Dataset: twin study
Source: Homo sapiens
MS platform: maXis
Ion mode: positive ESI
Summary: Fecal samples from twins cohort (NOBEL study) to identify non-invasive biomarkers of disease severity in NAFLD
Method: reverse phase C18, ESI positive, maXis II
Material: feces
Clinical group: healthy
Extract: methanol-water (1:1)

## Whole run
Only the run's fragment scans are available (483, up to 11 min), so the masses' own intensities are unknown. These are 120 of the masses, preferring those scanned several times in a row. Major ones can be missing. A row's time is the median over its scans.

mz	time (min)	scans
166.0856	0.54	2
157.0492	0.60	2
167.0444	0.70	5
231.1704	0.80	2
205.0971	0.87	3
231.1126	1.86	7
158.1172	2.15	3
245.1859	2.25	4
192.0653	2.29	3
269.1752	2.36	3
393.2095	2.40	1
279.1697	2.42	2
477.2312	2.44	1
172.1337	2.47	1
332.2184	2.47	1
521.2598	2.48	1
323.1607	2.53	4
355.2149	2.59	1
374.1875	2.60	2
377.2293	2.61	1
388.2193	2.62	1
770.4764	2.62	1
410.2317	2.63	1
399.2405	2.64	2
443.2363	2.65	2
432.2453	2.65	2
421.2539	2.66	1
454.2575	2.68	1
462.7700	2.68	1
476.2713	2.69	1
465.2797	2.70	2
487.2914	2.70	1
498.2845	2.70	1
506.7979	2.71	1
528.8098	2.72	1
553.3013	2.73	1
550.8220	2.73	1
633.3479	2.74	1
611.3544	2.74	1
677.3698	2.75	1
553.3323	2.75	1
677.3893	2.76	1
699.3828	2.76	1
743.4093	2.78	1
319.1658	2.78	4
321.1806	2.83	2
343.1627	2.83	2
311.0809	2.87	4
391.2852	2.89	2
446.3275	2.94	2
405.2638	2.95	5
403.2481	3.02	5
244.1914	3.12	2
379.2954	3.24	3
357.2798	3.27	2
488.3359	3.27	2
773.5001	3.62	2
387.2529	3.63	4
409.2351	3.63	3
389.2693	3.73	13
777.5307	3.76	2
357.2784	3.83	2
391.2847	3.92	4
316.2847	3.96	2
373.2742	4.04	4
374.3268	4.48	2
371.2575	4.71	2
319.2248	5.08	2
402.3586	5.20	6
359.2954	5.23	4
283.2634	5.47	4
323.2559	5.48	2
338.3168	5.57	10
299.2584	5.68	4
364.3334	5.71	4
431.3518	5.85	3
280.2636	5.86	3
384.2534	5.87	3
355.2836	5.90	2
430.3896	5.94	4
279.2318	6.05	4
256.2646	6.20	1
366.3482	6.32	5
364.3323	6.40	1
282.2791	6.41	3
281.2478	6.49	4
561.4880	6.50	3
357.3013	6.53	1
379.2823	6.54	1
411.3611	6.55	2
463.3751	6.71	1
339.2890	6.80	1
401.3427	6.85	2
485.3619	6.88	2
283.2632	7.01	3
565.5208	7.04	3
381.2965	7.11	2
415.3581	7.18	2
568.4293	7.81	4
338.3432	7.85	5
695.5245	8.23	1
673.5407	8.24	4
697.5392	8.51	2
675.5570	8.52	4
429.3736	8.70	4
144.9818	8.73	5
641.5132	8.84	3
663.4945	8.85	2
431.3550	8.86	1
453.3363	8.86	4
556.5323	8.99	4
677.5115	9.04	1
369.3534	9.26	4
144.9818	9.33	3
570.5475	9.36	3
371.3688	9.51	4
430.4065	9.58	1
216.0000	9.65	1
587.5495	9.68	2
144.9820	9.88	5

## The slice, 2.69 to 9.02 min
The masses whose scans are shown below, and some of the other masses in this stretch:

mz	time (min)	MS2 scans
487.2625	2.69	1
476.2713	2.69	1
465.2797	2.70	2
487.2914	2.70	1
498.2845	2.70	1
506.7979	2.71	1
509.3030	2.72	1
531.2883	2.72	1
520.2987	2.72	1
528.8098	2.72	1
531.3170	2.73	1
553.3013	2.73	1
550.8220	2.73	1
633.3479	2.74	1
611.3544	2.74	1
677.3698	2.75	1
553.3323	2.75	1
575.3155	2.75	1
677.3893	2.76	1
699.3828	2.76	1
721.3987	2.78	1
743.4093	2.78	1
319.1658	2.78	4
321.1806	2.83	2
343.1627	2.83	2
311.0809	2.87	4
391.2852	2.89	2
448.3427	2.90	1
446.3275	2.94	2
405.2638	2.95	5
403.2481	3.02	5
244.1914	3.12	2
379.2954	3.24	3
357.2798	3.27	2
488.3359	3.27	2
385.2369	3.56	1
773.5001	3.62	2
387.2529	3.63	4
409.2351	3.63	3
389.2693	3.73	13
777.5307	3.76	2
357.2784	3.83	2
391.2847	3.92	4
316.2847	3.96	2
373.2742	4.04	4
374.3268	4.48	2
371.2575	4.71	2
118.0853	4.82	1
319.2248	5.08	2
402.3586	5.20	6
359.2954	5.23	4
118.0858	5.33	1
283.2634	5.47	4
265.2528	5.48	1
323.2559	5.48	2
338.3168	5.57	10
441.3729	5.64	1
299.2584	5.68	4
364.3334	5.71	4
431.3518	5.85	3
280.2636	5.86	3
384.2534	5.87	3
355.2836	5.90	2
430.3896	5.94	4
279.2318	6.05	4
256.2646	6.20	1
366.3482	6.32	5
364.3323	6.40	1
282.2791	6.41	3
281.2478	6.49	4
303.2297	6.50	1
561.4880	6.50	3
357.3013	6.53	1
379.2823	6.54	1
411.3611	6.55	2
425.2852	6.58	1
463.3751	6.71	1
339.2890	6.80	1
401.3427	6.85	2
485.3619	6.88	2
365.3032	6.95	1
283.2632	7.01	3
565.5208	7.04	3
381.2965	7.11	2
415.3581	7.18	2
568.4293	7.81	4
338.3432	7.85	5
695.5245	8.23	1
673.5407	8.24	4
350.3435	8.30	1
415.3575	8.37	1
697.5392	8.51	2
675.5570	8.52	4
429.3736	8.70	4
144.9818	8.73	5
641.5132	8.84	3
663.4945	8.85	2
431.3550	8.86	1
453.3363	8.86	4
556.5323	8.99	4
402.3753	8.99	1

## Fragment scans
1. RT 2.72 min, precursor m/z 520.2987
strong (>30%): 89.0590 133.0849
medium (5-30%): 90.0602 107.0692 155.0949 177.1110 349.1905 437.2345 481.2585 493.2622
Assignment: Fragments with one fitting formula: 107.0692 C4H11O3+, 89.0590 C4H9O2+. Candidate ion formulas, none certain: C23H48NNaO8P+ 0.08.

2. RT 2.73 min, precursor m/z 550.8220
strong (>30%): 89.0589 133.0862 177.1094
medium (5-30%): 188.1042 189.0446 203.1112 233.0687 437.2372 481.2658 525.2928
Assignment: Fragments with one fitting formula: 133.0862 C6H13O3+, 89.0589 C4H9O2+.

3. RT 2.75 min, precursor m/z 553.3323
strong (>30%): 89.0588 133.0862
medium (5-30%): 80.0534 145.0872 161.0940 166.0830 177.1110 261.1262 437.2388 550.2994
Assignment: Fragments with one fitting formula: 133.0862 C6H13O3+, 89.0588 C4H9O2+.

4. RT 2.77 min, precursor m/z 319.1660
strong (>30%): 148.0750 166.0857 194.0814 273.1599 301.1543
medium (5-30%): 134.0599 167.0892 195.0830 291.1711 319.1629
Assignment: C17H23N2O4+; most likely C17H22N2O4 as [M+H]+. No structure assigned.
Fragment ions: 319.1629 precursor | 301.1543 C17H21N2O3+ loss of H2O | 291.1711 C16H23N2O3+ loss of CO | 273.1599 C16H21N2O2+ loss of CH2O2 | 194.0814 C10H12NO3+ loss of C7H11NO | 166.0857 C9H12NO2+ loss of C8H11NO2 | 148.0750 C9H10NO+ loss of C8H13NO3 | 134.0599 C8H8NO+ loss of C9H15NO3

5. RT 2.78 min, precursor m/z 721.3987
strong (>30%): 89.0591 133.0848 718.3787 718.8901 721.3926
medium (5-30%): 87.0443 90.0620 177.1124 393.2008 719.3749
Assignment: Fragments with one fitting formula: 89.0591 C4H9O2+, 87.0443 C4H7O2+.

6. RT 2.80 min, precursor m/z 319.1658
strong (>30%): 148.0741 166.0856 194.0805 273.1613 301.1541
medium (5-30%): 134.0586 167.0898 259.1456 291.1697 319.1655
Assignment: C17H23N2O4+; most likely C17H22N2O4 as [M+H]+. No structure assigned.
Fragment ions: 319.1655 precursor | 301.1541 C17H21N2O3+ loss of H2O | 291.1697 C16H23N2O3+ loss of CO | 194.0805 C10H12NO3+ loss of C7H11NO | 166.0856 C9H12NO2+ loss of C8H11NO2 | 134.0586 C8H8NO+ loss of C9H15NO3

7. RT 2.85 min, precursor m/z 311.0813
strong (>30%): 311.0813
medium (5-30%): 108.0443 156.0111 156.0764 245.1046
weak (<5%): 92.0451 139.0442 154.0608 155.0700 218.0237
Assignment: Level 3: C12H14N4O4S | [M+H]+ | Sulfadimethoxine or isomer | COc1cc(NS(=O)(=O)c2ccc(N)cc2)nc(OC)n1 The spectrum does not separate it from Sulfadoxine (COc1ncnc(NS(=O)(=O)c2ccc(N)cc2)c1OC). Compound class: Benzenoids > Benzene and substituted derivatives.
Fragment ions: 311.0813 precursor | 218.0237 C9H6N4OS+• | 156.0764 C6H10N3O2+ loss of C6H5NO2S | 156.0111 C6H6NO2S+ loss of C6H9N3O2 | 155.0700 C8H11O3+ loss of C4H4N4OS | 154.0608 C6H8N3O2+ loss of C6H7NO2S | 108.0443 C6H6NO+

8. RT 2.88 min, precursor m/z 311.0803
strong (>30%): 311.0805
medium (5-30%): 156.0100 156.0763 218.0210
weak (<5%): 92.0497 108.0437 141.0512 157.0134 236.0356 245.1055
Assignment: C12H14N4O4S, [M+H]+: Sulfadimethoxine or an isomer (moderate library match). COc1cc(NS(=O)(=O)c2ccc(N)cc2)nc(OC)n1 The isomer Sulfadoxine (COc1ncnc(NS(=O)(=O)c2ccc(N)cc2)c1OC) fits about as well.
Fragment ions: 311.0805 precursor | 218.0210 C6H8N3O4S+ loss of C6H7N | 156.0763 C6H10N3O2+ loss of C6H5NO2S | 156.0100 C6H6NO2S+ loss of C6H9N3O2 | 108.0437 C6H6NO+ | 92.0497 C6H6N+

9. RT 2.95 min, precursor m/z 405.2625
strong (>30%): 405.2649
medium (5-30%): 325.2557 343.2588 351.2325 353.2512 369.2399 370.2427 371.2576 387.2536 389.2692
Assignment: Composition C24H37O5+; not identified further.

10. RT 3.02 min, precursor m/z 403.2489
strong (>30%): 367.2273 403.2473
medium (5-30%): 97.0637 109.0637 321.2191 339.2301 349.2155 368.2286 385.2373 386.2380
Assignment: C24H35O5+; most likely C24H34O5 as [M+H]+. No structure assigned. Class: Steroids and steroid derivatives.
Fragment ions: 403.2473 precursor | 385.2373 C24H33O4+ loss of H2O | 367.2273 C24H31O3+ loss of 2 H2O | 349.2155 C24H29O2+ loss of 3 H2O | 339.2301 C23H31O2+ loss of CH2O2 + H2O | 321.2191 C23H29O+ | 109.0637 C7H9O+ | 97.0637 C6H9O+

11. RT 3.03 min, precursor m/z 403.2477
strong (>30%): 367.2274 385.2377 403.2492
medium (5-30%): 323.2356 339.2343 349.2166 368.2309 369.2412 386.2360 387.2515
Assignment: Tentatively Dehydrocholic acid, CC(CCC(=O)O)C1CCC2C3C(=O)CC4CC(=O)CCC4(C)C3CC(=O)C12C or a related isomer (C24H34O5, [M+H]+).
Possible structures for C24H34O5 [M+H]+ (probability): Dehydrocholic acid, CC(CCC(=O)O)C1CCC2C3C(=O)CC4CC(=O)CCC4(C)C3CC(=O)C12C: 28% | CC(CCC(=O)O)C1CCC2C3CC(=O)C4CC(=O)CCC4(C)C3CC(=O)C12C: 11% | none of these: 61%
Fragment ions: 403.2492 precursor | 385.2377 C24H33O4+ loss of H2O | 367.2274 C24H31O3+ loss of 2 H2O | 349.2166 C24H29O2+ loss of 3 H2O | 323.2356 C23H31O+ loss of CH4O4

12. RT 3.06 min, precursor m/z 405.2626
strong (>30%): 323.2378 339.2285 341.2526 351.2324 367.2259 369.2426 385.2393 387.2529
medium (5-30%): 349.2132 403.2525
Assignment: Composition C24H37O5+; not identified further.

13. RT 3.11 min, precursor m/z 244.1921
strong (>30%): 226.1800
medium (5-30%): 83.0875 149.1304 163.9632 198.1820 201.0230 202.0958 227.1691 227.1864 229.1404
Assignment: Likely N-Undecanoylglycine, CCCCCCCCCCC(=O)NCC(=O)O or a close isomer (C13H25NO3, [M+H]+). This scan alone may not settle the call.
Fragment ions: 226.1800 C13H24NO2+ loss of H2O

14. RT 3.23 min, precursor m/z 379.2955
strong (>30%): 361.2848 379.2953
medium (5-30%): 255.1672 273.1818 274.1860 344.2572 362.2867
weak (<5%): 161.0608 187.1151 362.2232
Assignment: Best ion formula, uncertain: C22H39N2O3+.
Fragment ions: 379.2953 precursor | 361.2848 C22H37N2O2+ loss of H2O | 344.2572 C22H34NO2+ loss of H2O + NH3

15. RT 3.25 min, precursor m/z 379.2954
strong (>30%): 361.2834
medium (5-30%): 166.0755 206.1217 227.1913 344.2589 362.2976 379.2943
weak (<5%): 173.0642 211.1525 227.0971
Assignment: C22H39N2O3+; most likely C22H38N2O3 as [M+H]+. No structure assigned.
Fragment ions: 379.2943 precursor | 361.2834 C22H37N2O2+ loss of H2O | 344.2589 C22H34NO2+ loss of H2O + NH3

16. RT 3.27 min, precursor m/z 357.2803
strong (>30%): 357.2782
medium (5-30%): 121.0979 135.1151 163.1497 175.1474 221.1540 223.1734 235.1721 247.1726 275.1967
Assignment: Composition C24H37O2+; not identified further. This scan alone may not settle the call.

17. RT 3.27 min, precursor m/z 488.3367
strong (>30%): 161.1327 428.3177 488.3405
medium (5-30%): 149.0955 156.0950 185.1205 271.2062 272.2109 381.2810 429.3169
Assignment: Fragments with one fitting formula: 161.1327 C12H17+.

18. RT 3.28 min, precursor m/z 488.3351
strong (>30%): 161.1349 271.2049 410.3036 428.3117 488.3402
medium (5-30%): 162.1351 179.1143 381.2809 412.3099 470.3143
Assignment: Precursor loses C2H4O2 to 428.3117.

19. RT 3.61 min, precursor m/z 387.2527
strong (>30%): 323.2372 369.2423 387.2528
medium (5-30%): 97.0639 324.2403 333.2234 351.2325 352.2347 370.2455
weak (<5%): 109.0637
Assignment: Composition C24H35O4+; not identified further.
Fragment ions: 387.2528 precursor | 369.2423 C24H33O3+ loss of H2O | 351.2325 C24H31O2+ loss of 2 H2O | 323.2372 C23H31O+ loss of CH2O2 + H2O | 109.0637 C7H9O+ | 97.0639 C6H9O+

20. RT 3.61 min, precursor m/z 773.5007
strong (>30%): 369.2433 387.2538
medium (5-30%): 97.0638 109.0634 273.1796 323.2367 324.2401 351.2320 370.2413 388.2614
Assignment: Composition C48H69O8+; not identified further. Class: Steroids and steroid derivatives.
Fragment ions: 388.2614 C24H36O4+• | 387.2538 C24H35O4+ | 369.2433 C24H33O3+ | 351.2320 C24H31O2+ | 323.2367 C23H31O+ | 109.0634 C7H9O+ | 97.0638 C6H9O+

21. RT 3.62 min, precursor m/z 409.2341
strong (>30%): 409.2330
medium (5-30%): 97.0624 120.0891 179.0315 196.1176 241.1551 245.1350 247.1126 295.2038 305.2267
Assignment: Best ion formula, uncertain: C24H34NaO4+. Another ion of the same compound would help confirm this.
Fragment ions: 409.2330 precursor | 305.2267 C23H29+ | 241.1551 C15H22NaO+ loss of C9H12O3 | 179.0315 C7H8NaO4+ | 97.0624 C4H10NaO+

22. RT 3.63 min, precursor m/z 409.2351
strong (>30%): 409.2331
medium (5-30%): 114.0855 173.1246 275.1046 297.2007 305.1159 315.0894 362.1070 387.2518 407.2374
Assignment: Composition C24H34NaO4+; not identified further. Another ion of the same compound would help confirm this.

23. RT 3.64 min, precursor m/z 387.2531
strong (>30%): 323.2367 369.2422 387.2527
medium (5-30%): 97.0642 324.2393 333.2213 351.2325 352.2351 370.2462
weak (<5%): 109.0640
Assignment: Composition C24H35O4+; not identified further. Class: Steroids and steroid derivatives.
Fragment ions: 387.2527 precursor | 369.2422 C24H33O3+ loss of H2O | 351.2325 C24H31O2+ loss of 2 H2O | 333.2213 C24H29O+ loss of 3 H2O | 323.2367 C23H31O+ loss of CH2O2 + H2O | 109.0640 C7H9O+ | 97.0642 C6H9O+

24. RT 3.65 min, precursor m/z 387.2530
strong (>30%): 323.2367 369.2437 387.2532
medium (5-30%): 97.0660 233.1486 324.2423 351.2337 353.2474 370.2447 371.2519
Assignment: Composition C24H35O4+; not identified further. This scan alone may not settle the call.

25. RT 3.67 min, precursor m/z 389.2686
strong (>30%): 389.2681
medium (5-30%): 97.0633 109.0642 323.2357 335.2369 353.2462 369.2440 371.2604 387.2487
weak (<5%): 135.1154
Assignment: Composition C24H37O4+; not identified further. This scan alone may not settle the call.

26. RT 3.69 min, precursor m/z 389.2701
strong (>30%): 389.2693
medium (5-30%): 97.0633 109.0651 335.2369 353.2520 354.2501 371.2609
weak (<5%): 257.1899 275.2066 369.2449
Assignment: Composition C24H37O4+; not identified further. This scan alone may not settle the call.

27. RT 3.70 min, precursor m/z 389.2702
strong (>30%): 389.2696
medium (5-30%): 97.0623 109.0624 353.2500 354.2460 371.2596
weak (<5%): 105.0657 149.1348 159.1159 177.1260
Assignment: Composition C24H37O4+; not identified further. This scan alone may not settle the call.

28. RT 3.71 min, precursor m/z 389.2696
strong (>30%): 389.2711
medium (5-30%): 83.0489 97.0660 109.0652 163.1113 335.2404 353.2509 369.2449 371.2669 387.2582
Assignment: Fragments with one fitting formula: 109.0652 C7H9O+.

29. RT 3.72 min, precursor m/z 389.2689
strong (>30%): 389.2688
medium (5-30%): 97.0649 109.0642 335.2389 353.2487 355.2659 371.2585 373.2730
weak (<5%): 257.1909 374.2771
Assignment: Composition C24H37O4+; not identified further. This scan alone may not settle the call.

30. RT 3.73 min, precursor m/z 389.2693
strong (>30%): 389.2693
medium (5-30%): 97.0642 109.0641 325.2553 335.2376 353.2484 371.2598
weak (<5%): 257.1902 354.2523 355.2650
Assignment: Tentatively 12beta-Hydroxy-3-oxochol-4-en-24-oic Acid, CC(CCC(=O)O)C1CCC2C3CCC4=CC(=O)CCC4(C)C3CC(O)C12C or a related isomer (C24H36O4, [M+H]+). Class: Steroids and steroid derivatives.
Possible structures for C24H36O4 [M+H]+ (probability): 12beta-Hydroxy-3-oxochol-4-en-24-oic Acid, CC(CCC(=O)O)C1CCC2C3CCC4=CC(=O)CCC4(C)C3CC(O)C12C: 34% | 6beta-Hydroxy-3-oxochol-4-en-24-oic Acid, CC(CCC(=O)O)C1CCC2C3CC(O)C4=CC(=O)CCC4(C)C3CCC12C: 5% | none of these: 61%
Fragment ions: 389.2693 precursor | 353.2484 C24H33O2+ loss of 2 H2O | 335.2376 C24H31O+ loss of 3 H2O | 257.1902 C18H25O+ loss of C6H12O3 | 109.0641 C7H9O+ | 97.0642 C6H9O+

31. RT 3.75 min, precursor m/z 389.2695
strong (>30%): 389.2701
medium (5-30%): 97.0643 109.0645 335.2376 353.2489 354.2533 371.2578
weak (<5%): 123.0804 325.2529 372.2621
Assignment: Composition C24H37O4+; not identified further. Class: Steroids and steroid derivatives.
Fragment ions: 389.2701 precursor | 371.2578 C24H35O3+ loss of H2O | 335.2376 C24H31O+ loss of 3 H2O | 325.2529 C23H33O+ loss of CH2O2 + H2O | 123.0804 C8H11O+ | 109.0645 C7H9O+ | 97.0643 C6H9O+

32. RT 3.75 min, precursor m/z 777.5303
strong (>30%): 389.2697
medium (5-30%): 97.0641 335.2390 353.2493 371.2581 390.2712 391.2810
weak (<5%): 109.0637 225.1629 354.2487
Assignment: Appears at about the same time as scan 30, and the two masses fit one molecule, C24H36O4, as [M+H]+ there and [2M+H]+ here. The ion is then C48H73O8+.
Fragment ions: 391.2810 C24H39O4+ | 389.2697 C24H37O4+ | 371.2581 C24H35O3+ | 225.1629 C17H21+ | 109.0637 C7H9O+ | 97.0641 C6H9O+

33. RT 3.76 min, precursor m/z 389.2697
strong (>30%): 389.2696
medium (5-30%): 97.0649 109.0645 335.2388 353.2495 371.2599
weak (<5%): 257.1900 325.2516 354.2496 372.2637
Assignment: Composition C24H37O4+; not identified further.

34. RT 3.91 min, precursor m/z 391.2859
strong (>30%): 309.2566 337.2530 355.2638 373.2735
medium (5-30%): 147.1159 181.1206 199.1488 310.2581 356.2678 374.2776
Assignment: Level 3: C24H38O4 | [M+H]+ | 12-Ketolithocholic acid or isomer | C1CC2CC(O)CCC2(C)C2CC(=O)C3(C)C(C(C)CCC(=O)O)CCC3C12. (Lipids and lipid-like molecules > Steroids and steroid derivatives).
Fragment ions: 373.2735 C24H37O3+ loss of H2O | 355.2638 C24H35O2+ loss of 2 H2O | 337.2530 C24H33O+ loss of 3 H2O | 309.2566 C23H33+

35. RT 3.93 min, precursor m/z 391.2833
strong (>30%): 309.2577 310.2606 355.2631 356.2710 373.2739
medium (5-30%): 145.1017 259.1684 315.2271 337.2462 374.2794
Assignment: Tentative: 12-Ketolithocholic acid (C24H38O4, [M+H]+), CC(CCC(=O)O)C1CCC2C3CCC4CC(O)CCC4(C)C3CC(=O)C12C, or a close isomer. Class: Steroids and steroid derivatives.
Fragment ions: 373.2739 C24H37O3+ loss of H2O | 356.2710 C24H36O2+• | 355.2631 C24H35O2+ loss of 2 H2O | 309.2577 C23H33+ | 259.1684 C17H23O2+ loss of C7H16O2 | 145.1017 C11H13+

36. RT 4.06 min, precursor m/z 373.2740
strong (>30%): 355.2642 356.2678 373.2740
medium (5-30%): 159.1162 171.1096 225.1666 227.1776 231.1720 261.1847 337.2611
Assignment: Composition C24H37O3+; not identified further.
Fragment ions: 373.2740 precursor | 355.2642 C24H35O2+ loss of H2O | 261.1847 C17H25O2+ loss of C7H12O | 231.1720 C16H23O+ loss of C8H14O2 | 227.1776 C17H23+ loss of C7H14O3 | 159.1162 C12H15+

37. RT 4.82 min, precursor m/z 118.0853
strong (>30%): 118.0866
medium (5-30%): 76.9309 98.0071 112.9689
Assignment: Best ion formula, uncertain: C5H12NO2+. This scan alone may not settle the call.

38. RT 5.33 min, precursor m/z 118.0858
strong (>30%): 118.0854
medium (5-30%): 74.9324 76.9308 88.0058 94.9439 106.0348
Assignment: Best ion formula, uncertain: C5H12NO2+.

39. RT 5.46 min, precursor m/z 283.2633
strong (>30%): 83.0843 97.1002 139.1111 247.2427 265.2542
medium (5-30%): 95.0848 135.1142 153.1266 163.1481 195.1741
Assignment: Composition C18H35O2+; not identified further.
Fragment ions: 247.2427 C18H31+ loss of 2 H2O | 195.1741 C13H23O+ loss of C5H12O | 153.1266 C10H17O+ loss of C8H18O | 139.1111 C9H15O+ loss of C9H20O | 97.1002 C7H13+ loss of C11H22O2 | 95.0848 C7H11+ loss of C11H24O2 | 83.0843 C6H11+

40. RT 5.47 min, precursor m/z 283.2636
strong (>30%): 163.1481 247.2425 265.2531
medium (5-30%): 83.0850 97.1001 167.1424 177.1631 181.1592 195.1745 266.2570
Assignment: Composition C18H35O2+; not identified further.
Fragment ions: 265.2531 C18H33O+ loss of H2O | 247.2425 C18H31+ loss of 2 H2O | 195.1745 C13H23O+ loss of C5H12O | 181.1592 C12H21O+ loss of C6H14O | 167.1424 C11H19O+ loss of C7H16O | 97.1001 C7H13+ loss of C11H22O2 | 83.0850 C6H11+

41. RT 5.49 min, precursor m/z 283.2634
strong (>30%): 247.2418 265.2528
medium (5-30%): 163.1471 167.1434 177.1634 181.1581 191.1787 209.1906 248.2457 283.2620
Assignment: Composition C18H35O2+; not identified further.
Fragment ions: 283.2620 precursor | 265.2528 C18H33O+ loss of H2O | 247.2418 C18H31+ loss of 2 H2O | 209.1906 C14H25O+ loss of C4H10O | 181.1581 C12H21O+ loss of C6H14O | 167.1434 C11H19O+ loss of C7H16O

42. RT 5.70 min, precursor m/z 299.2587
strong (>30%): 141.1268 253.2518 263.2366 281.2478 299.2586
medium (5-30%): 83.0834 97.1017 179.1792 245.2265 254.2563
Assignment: Composition C18H35O3+; not identified further.
Fragment ions: 299.2586 precursor | 281.2478 C18H33O2+ loss of H2O | 263.2366 C18H31O+ loss of 2 H2O | 253.2518 C17H33O+ loss of CH2O2 | 245.2265 C18H29+ loss of 3 H2O | 179.1792 C13H23+ loss of C5H12O3 | 141.1268 C9H17O+ loss of C9H18O2 | 97.1017 C7H13+

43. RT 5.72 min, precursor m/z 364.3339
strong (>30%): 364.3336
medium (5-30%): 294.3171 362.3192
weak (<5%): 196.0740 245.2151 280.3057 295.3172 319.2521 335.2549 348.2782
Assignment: Best ion formula, uncertain: C22H42N3O+. This scan alone may not settle the call.

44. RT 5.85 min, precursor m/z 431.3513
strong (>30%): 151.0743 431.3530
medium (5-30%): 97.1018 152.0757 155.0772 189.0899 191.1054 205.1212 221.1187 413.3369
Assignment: Composition C28H47O3+; not identified further.
Fragment ions: 431.3530 precursor | 205.1212 C13H17O2+ | 191.1054 C12H15O2+ | 189.0899 C12H13O2+ | 151.0743 C9H11O2+ | 97.1018 C7H13+

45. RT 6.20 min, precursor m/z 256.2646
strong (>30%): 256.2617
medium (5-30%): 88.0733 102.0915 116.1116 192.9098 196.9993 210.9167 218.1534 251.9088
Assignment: Best ion formula, uncertain: C16H34NO+. This scan alone may not settle the call.

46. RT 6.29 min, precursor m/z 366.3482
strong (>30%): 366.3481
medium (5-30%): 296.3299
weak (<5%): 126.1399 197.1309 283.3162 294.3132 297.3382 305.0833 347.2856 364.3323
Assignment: Candidate ion formulas, none certain: C22H44N3O+ 0.25.

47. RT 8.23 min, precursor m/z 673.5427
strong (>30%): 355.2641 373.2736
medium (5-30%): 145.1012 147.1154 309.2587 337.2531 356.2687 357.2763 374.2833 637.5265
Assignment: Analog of *OC1CCC2(C)C(C1)CC(O)C1C2CC(O)C2(C)C(C(C)CCC(=O)O)CCC12 with * = one 22:2 acyl chain; mass difference -54.0470, -C4H6. Formula C42H72O6, [M+H]+. The link is tentative.
Fragment ions: 373.2736 C24H37O3+ | 355.2641 C24H35O2+ | 337.2531 C24H33O+ | 147.1154 C11H15+ | 145.1012 C11H13+

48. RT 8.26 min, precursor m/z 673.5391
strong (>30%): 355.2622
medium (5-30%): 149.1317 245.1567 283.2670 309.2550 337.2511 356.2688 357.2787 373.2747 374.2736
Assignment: C42H73O6+; most likely C42H72O6 as [M+H]+. No structure assigned. Class: Steroids and steroid derivatives.
Possible structures for C42H72O6 [M+H]+ (probability): CCCCCCC(O)CCCCCCCCCCC(=O)OC1CCC2(C)C(CCC3C2CC(=O)C2(C)C(C(C)CCC(=O)O)CCC32)C1 (in silico): 6% | CCCCCCCCC=CCCCCCCCC(=O)OC1CCC2(C)C(C1)CC(O)C1C2CC(O)C2(C)C(C(C)CCC(=O)O)CCC12: 4% | CCCCCCC(O)CCCCCCCCCCC(=O)OC1CCC2(C)C(C1)C(=O)CC1C2CCC2(C)C(C(C)CCC(=O)O)CCC12 (in silico): 3% | CCCCCCC(CCCCCCCCCCC(=O)O)OC(=O)CCC(C)C1CCC2C3CCC4CC(O)CCC4(C)C3CC(=O)C12C (in silico): 3% | none of these: 84%
Fragment ions: 373.2747 C24H37O3+ | 357.2787 C24H37O2+ | 356.2688 C24H36O2+• | 355.2622 C24H35O2+ | 337.2511 C24H33O+ | 309.2550 C23H33+ | 149.1317 C11H17+

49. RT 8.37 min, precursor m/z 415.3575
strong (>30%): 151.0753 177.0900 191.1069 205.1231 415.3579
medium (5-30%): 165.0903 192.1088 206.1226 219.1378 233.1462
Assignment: Best ion formula, uncertain: C28H47O2+. This scan alone may not settle the call.
Possible structures for C28H46O2 [M+H]+ (probability): CC(=CCCC1(C)CCc2cc(O)c(C)c(C)c2O1)CCCC(C)CCCC(C)C: 8% | CC(=CCCC(C)CCCC1(C)CCc2cc(O)c(C)c(C)c2O1)CCCC(C)C: 7% | CC(C)=CCCC(C)CCCC(C)CCCC1(C)CCc2cc(O)c(C)c(C)c2O1: 7% | dehydro-gamma-tocopherol, Cc1c(O)cc2c(c1C)OC(C)(CCCC(C)CCCC(C)CCCC(C)C)C=C2: 7% | CC(=CCCC(C)CCCC1(C)CCc2c(C)c(O)cc(C)c2O1)CCCC(C)C: 6% | none of these: 65%
Fragment ions: 415.3579 precursor | 219.1378 C14H19O2+ loss of C14H28 | 191.1069 C12H15O2+ | 177.0900 C11H13O2+ | 165.0903 C10H13O2+ | 151.0753 C9H11O2+

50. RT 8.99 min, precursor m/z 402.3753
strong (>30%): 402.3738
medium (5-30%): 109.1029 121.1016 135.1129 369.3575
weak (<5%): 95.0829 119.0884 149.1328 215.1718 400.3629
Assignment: Best ion formula, uncertain: C27H48NO+. This scan alone may not settle the call.

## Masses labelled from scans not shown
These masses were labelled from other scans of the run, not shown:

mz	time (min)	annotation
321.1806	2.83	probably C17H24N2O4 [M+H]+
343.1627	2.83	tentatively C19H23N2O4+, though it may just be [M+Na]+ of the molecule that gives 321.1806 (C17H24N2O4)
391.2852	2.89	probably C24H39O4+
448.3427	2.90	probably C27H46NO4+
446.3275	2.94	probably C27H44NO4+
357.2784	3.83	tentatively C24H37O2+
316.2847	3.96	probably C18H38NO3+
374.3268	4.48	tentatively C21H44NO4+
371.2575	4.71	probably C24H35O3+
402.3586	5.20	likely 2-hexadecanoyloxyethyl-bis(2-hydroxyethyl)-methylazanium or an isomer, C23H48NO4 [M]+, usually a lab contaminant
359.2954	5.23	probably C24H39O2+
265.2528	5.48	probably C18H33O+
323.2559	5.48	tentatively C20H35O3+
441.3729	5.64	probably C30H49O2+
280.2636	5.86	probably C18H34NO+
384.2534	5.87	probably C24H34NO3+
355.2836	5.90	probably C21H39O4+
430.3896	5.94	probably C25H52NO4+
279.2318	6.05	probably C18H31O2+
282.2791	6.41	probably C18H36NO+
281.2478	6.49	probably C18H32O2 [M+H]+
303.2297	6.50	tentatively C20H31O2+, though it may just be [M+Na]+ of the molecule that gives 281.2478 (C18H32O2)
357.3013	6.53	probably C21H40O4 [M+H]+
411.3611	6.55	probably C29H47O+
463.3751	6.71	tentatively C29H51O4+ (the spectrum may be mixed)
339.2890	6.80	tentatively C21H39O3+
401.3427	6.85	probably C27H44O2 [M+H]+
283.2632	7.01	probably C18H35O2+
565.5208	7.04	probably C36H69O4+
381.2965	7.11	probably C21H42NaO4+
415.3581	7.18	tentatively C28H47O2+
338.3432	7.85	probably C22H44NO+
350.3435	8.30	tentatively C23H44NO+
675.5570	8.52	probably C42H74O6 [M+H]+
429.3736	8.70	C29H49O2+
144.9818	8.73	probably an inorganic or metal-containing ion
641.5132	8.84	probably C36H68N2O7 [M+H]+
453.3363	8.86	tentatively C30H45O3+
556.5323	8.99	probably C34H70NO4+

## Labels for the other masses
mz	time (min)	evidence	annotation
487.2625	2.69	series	probably an ethoxylated polymer, one of a series 44.026 Da apart in neutral mass
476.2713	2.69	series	probably an ethoxylated polymer, one of a series 44.026 Da apart in neutral mass
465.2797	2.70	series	probably an ethoxylated polymer, one of a series 44.026 Da apart in neutral mass
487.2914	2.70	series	probably an ethoxylated polymer, one of a series 44.026 Da apart in neutral mass
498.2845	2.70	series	probably an ethoxylated polymer, one of a series 44.026 Da apart in neutral mass
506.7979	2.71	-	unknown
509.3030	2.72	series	probably an ethoxylated polymer, one of a series 44.026 Da apart in neutral mass
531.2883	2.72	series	probably an ethoxylated polymer, one of a series 44.026 Da apart in neutral mass
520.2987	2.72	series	probably an ethoxylated polymer, one of a series 44.026 Da apart in neutral mass
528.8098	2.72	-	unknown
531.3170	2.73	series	probably an ethoxylated polymer, one of a series 44.026 Da apart in neutral mass
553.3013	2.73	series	probably an ethoxylated polymer, one of a series 44.026 Da apart in neutral mass
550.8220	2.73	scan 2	unknown
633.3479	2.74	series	probably an ethoxylated polymer, one of a series 44.026 Da apart in neutral mass
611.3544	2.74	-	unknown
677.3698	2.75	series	probably an ethoxylated polymer, one of a series 44.026 Da apart in neutral mass
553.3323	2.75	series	probably an ethoxylated polymer, one of a series 44.026 Da apart in neutral mass
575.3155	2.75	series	probably an ethoxylated polymer, one of a series 44.026 Da apart in neutral mass
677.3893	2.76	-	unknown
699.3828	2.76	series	probably an ethoxylated polymer, one of a series 44.026 Da apart in neutral mass
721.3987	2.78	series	probably an ethoxylated polymer, one of a series 44.026 Da apart in neutral mass
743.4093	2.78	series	probably an ethoxylated polymer, one of a series 44.026 Da apart in neutral mass
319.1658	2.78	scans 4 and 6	probably C17H22N2O4 [M+H]+
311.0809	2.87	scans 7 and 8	tentatively Sulfadimethoxine or an isomer, C12H14N4O4S [M+H]+, often an added standard
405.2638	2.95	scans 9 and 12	probably C24H37O5+
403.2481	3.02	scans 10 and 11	tentatively Dehydrocholic acid or an isomer, C24H34O5 [M+H]+
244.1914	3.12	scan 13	likely N-Undecanoylglycine or an isomer, C13H25NO3 [M+H]+
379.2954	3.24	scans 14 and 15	probably C22H38N2O3 [M+H]+
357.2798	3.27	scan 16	probably C24H37O2+
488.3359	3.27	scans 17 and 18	unknown
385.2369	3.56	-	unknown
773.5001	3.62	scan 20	C48H69O8+
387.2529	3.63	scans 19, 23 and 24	C24H35O4+
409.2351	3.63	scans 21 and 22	tentatively C24H34NaO4+
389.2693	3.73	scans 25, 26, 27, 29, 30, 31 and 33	tentatively 12beta-Hydroxy-3-oxochol-4-en-24-oic Acid or an isomer, C24H36O4 [M+H]+
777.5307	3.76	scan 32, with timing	probably [2M+H]+ of the molecule that gives 389.2693 (tentatively 12beta-Hydroxy-3-oxochol-4-en-24-oic Acid or an isomer)
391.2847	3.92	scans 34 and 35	tentatively 12-Ketolithocholic acid or an isomer, C24H38O4 [M+H]+
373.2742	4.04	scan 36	C24H37O3+
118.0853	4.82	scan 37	tentatively C5H12NO2+
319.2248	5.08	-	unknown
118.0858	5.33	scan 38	tentatively C5H12NO2+
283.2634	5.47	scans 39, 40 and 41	C18H35O2+
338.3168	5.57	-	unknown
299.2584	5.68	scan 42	C18H35O3+
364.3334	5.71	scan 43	tentatively C22H42N3O+
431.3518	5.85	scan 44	C28H47O3+
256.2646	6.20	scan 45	tentatively C16H34NO+
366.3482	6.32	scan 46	unknown
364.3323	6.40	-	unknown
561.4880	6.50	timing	probably [2M+H]+ of the molecule that gives 281.2478 (C18H32O2)
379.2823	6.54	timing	probably [M+Na]+ of the molecule that gives 357.3013 (C21H40O4)
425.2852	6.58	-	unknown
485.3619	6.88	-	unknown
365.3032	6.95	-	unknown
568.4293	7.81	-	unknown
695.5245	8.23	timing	probably [M+Na]+ of the molecule that gives 673.5407 (C42H72O6)
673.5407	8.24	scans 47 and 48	probably C42H72O6 [M+H]+
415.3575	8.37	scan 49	tentatively C28H47O2+
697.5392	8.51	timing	probably [M+Na]+ of the molecule that gives 675.5570 (C42H74O6)
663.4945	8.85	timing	probably [M+Na]+ of the molecule that gives 641.5132 (C36H68N2O7)
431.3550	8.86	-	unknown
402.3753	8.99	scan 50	tentatively C27H48NO+

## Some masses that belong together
- At 3.73 min, 2 masses probably come from one molecule, tentatively 12beta-Hydroxy-3-oxochol-4-en-24-oic Acid or an isomer (C24H36O4): 389.2693 [M+H]+ and 777.5307 [2M+H]+.
- At 6.49 min, 2 masses probably come from one molecule, C18H32O2: 281.2478 [M+H]+ and 561.4880 [2M+H]+.
- At 6.53 min, 2 masses probably come from one molecule, C21H40O4: 357.3013 [M+H]+ and 379.2823 [M+Na]+.
- At 8.24 min, 2 masses probably come from one molecule, C42H72O6: 673.5407 [M+H]+ and 695.5245 [M+Na]+.
- At 8.52 min, 2 masses probably come from one molecule, C42H74O6: 675.5570 [M+H]+ and 697.5392 [M+Na]+.
- At 8.84 min, 2 masses probably come from one molecule, C36H68N2O7: 641.5132 [M+H]+ and 663.4945 [M+Na]+.